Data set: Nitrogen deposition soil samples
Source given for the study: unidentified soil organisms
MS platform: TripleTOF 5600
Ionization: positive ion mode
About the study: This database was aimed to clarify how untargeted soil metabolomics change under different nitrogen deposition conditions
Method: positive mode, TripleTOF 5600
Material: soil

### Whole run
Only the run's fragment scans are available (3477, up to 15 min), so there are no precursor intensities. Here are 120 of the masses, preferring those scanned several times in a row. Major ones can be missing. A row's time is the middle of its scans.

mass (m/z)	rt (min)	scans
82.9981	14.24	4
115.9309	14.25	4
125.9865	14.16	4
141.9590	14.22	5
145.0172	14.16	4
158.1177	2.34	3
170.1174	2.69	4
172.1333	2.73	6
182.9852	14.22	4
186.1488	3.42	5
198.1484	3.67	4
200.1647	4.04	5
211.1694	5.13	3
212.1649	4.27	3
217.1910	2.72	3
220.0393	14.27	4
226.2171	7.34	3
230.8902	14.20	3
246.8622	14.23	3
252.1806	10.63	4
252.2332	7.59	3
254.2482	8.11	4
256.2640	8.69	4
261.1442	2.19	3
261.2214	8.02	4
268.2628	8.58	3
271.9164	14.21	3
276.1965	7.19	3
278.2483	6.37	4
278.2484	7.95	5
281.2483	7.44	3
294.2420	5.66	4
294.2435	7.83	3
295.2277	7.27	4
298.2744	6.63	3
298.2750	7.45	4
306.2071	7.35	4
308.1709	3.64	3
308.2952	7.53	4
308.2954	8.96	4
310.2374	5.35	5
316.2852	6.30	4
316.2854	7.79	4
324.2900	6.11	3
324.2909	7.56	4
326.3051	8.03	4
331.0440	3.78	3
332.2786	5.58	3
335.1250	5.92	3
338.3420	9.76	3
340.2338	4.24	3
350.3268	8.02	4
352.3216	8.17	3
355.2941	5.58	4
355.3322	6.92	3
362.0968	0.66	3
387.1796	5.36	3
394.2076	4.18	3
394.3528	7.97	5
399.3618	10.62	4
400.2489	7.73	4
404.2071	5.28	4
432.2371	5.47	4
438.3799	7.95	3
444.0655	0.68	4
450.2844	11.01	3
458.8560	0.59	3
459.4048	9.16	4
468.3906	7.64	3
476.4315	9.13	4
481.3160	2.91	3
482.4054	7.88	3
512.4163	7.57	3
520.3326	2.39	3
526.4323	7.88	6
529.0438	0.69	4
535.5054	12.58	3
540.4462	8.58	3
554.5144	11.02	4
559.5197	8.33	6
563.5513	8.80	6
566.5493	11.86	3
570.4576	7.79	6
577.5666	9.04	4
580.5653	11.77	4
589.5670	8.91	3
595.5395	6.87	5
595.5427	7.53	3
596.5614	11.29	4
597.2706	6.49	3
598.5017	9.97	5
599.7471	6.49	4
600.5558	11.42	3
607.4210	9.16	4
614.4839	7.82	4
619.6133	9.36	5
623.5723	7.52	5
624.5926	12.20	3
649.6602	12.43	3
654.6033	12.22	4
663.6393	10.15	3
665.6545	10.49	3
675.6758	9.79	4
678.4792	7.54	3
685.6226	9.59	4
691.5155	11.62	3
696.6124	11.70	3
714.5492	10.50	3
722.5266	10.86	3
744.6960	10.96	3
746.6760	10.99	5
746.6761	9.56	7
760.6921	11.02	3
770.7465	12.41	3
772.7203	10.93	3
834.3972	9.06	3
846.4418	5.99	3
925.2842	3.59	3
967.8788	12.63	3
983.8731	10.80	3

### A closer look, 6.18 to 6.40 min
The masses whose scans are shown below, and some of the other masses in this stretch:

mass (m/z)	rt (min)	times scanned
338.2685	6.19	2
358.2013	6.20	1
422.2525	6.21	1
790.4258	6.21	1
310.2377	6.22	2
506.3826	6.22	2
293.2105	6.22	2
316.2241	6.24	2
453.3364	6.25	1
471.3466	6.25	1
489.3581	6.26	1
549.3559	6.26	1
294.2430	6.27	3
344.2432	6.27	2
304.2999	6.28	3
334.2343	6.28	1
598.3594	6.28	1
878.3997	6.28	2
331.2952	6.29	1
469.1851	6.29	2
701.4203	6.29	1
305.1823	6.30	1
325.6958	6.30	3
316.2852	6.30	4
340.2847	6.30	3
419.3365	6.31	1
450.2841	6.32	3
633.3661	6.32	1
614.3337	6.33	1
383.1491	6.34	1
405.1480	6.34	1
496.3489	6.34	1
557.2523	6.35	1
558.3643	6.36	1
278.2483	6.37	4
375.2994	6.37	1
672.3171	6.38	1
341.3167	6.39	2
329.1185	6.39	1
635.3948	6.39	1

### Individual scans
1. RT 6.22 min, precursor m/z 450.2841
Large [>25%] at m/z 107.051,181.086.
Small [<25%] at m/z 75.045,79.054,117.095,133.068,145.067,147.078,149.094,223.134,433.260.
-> Assigned product ions: 223.134 C13H19O3+, 181.086 C10H13O3+, 107.051 C7H7O+. Ion C25H40NO6+, likely [M+NH4]+ of C25H36O6; structure open. (p = 0.97).
Chance of each structure for C25H36O6 [M+NH4]+: CC(C)OCC(O)COc1ccc(Cc2ccc(OCC(O)COC(C)C)cc2)cc1 (in silico), p=20%; not listed, p=80%

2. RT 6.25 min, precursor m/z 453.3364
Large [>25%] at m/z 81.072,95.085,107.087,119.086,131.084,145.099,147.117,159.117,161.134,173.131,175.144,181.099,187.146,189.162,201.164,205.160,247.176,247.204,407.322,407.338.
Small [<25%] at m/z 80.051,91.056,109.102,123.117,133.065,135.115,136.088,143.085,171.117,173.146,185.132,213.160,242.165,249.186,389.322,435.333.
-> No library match. No confident formula. Neutral losses: CH2O2 + H2O to 389.322. By mass alone: 161.134 C12H17+, 159.117 C12H15+, 147.117 C11H15+, 119.086 C9H11+, 80.051 C5H6N+.

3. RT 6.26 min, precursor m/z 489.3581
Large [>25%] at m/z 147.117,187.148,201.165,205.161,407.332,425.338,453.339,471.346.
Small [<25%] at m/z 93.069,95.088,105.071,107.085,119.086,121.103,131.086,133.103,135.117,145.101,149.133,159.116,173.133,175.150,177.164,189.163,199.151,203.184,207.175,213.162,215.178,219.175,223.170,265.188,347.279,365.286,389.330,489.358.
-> Fragment formulas: 453.339 C30H45O3+, 425.338 C29H45O2+, 407.332 C29H43O+, 201.165 C15H21+. euscaphic acid, CC1CCC2(C(=O)O)CCC3(C)C(=CCC4C5(C)CC(O)C(O)C(C)(C)C5CCC43C)C2C1(C)O or a close isomer (C30H48O5, [M+H]+). (p = 0.90).
Chance of each structure for C30H48O5 [M+H]+: euscaphic acid, CC1CCC2(C(=O)O)CCC3(C)C(=CCC4C5(C)CC(O)C(O)C(C)(C)C5CCC43C)C2C1(C)O, p=48%; arjunic acid, CC1(C)CCC2(C(=O)O)CCC3(C)C(=CCC4C5(C)CC(O)C(O)C(C)(C)C5CCC43C)C2C1O, p=7%; CC(C(=O)O)C1(O)CCC2C3=CCC4C5(C)CC(O)C(O)C(C)(C)C5CCC4(C)C3(C)CCC21C, p=4%; CC1(C)CCC2(C(=O)O)CCC3(C)C(=CCC4C5(C)CC(O)C(O)C(C)(C)C5CCC43C)C2(O)C1, p=4%; not listed, p=37%

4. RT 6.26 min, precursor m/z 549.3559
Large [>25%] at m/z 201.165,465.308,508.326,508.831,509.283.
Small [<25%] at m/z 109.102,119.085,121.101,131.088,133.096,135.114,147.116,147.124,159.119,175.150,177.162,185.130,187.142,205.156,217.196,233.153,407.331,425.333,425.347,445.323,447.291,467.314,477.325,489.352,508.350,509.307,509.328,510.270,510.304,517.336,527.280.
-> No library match. No confident formula. By mass alone: 147.124 C5H15N4O+, 109.102 C8H13+.

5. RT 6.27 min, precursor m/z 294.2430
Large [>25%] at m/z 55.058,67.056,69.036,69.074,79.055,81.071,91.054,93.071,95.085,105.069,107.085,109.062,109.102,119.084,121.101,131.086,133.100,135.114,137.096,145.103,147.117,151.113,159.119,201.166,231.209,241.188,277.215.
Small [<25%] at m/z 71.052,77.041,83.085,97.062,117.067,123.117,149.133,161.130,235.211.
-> Fragment formulas: 121.101 C9H13+, 91.054 C7H7+, 81.071 C6H9+. Composition C18H32NO2+; not identified further. (p = 0.97)

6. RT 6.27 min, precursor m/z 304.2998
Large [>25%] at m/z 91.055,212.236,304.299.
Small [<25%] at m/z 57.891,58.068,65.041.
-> Assigned product ions: 212.236 C14H30N+, 91.055 C7H7+. Benzododecinium, CCCCCCCCCCCC[N+](C)(C)Cc1ccccc1 or a close isomer (C21H38N, [M]+). (p = 0.96).
Chance of each structure for C21H38N [M]+: Benzododecinium, CCCCCCCCCCCC[N+](C)(C)Cc1ccccc1, p=48%; not listed, p=52%

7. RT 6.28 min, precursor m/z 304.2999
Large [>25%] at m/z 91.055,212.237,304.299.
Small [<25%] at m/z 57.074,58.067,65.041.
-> Peaks explained: 212.237 C14H30N+, 91.055 C7H7+. Benzododecinium, CCCCCCCCCCCC[N+](C)(C)Cc1ccccc1 or a close isomer (C21H38N, [M]+). (p = 0.96).
Chance of each structure for C21H38N [M]+: Benzododecinium, CCCCCCCCCCCC[N+](C)(C)Cc1ccccc1, p=48%; not listed, p=52%

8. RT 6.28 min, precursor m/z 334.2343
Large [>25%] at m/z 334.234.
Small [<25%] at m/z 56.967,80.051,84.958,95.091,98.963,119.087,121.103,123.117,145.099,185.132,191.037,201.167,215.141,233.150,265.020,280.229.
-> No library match. No confident formula. By mass alone: 121.103 C9H13+, 119.087 C9H11+, 80.051 C5H6N+.

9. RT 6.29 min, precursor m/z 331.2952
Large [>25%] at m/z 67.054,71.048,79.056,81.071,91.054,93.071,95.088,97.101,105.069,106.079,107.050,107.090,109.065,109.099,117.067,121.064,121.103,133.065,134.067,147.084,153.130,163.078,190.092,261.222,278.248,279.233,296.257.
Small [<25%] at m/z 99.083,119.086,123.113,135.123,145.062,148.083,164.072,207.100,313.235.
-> Tentative composition C18H39N2O3+. Another ion of the same compound would help confirm this. (p = 0.71)

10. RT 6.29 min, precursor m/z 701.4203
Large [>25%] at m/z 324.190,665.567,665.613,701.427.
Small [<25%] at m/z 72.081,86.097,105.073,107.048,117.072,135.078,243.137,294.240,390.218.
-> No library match. No confident formula. By mass alone: 86.097 C5H12N+, 72.081 C4H10N+.

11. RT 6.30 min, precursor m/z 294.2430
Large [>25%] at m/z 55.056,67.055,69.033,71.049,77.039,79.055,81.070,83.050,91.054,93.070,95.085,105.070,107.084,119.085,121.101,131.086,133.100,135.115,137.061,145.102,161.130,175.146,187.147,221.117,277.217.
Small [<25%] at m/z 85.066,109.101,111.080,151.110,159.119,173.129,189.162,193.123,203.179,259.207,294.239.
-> Peaks explained: 95.085 C7H11+, 93.070 C7H9+, 91.054 C7H7+. Composition C18H32NO2+; not identified further. (p = 1.00)

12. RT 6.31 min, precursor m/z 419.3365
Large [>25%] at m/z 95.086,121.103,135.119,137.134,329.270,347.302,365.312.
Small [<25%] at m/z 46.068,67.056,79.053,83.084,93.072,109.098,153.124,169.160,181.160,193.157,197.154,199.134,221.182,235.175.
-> Tentative composition C23H47O6+. This scan alone may not settle the call. (p = 0.74)

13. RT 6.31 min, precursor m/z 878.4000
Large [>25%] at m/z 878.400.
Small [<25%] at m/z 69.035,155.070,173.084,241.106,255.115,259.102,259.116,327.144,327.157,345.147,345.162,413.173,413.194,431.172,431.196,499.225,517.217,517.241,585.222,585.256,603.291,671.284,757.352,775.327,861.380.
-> Tentative composition C40H64NO20+. (p = 0.80)

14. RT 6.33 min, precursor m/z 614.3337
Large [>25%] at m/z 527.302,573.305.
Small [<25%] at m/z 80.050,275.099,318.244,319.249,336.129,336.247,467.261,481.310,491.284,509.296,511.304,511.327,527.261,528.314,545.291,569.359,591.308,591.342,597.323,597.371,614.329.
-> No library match. Tentative formulas, best first: C34H48NO9+ 0.22.

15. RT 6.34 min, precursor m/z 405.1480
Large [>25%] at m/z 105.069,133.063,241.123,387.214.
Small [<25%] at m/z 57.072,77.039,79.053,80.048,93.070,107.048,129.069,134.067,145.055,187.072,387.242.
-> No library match. No confident formula. By mass alone: 77.039 C6H5+, 57.072 C4H9+.

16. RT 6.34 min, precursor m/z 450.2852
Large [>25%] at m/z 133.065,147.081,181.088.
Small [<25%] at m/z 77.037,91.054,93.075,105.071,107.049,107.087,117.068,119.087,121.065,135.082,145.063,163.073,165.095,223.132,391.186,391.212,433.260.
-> Assigned ions: 181.088 C10H13O3+, 147.081 C10H11O+, 133.065 C9H9O+. Ion C25H40NO6+, likely [M+NH4]+ of C25H36O6; structure open. (p = 0.99)

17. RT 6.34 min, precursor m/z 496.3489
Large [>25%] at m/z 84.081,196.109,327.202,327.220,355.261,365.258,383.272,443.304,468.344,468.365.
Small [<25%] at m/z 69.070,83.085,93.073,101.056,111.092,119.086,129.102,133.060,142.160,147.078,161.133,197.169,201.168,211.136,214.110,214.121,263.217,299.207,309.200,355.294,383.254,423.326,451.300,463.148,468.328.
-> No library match. No confident formula. By mass alone: 142.160 C9H20N+, 119.086 C9H11+, 84.081 C5H10N+, 69.070 C5H9+.

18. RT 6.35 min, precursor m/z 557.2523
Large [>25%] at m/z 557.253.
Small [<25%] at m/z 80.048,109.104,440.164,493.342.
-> Tentative composition C32H38NaO7+. Another ion of the same compound would help confirm this.

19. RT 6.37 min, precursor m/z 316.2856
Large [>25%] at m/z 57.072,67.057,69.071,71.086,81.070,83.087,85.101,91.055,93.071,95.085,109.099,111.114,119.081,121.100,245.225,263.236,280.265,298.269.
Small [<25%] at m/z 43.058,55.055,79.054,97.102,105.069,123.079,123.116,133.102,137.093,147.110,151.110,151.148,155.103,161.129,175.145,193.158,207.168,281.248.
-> Peaks explained: 280.265 C18H34NO+, 263.236 C18H31O+, 95.085 C7H11+, 83.087 C6H11+, 81.070 C6H9+, 69.071 C5H9+. Composition C18H38NO3+; not identified further. (p = 1.00)

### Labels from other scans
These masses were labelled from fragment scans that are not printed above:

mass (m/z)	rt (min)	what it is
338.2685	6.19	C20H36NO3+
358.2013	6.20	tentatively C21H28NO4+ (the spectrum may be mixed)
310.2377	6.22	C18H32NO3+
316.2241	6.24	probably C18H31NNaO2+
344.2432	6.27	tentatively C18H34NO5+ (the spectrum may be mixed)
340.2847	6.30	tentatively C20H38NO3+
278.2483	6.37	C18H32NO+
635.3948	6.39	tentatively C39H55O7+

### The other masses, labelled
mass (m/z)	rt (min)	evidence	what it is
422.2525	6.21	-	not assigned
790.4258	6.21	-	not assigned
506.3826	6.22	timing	probably [M+NH4]+ of the molecule that gives 489.3581 (euscaphic acid or an isomer)
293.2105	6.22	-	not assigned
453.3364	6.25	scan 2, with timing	probably [M+H-2H2O]+ of the molecule that gives 489.3581 (euscaphic acid or an isomer)
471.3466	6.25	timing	probably [M+H-H2O]+ of the molecule that gives 489.3581 (euscaphic acid or an isomer)
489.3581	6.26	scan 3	euscaphic acid or an isomer, C30H48O5 [M+H]+
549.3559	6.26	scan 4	not assigned
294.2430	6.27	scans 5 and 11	C18H32NO2+
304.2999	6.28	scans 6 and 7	Benzododecinium or an isomer, C21H38N [M]+, usually a lab contaminant
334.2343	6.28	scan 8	not assigned
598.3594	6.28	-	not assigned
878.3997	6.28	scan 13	tentatively C40H64NO20+
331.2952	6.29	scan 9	tentatively C18H39N2O3+
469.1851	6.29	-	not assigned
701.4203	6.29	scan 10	not assigned
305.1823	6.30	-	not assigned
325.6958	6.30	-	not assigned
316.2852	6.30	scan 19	C18H38NO3+
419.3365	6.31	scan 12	tentatively C23H47O6+
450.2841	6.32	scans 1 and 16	probably C25H36O6 [M+NH4]+
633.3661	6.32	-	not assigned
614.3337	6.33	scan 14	not assigned
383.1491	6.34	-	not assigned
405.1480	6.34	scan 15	not assigned
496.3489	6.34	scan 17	not assigned
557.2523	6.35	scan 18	tentatively C32H38NaO7+
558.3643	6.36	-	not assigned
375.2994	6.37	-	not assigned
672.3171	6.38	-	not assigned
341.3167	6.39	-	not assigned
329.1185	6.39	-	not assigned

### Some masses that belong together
- At 6.26 min, 4 masses probably come from one molecule, euscaphic acid or an isomer (C30H48O5): 489.3581 [M+H]+, 506.3826 [M+NH4]+, 471.3466 [M+H-H2O]+ and 453.3364 [M+H-2H2O]+.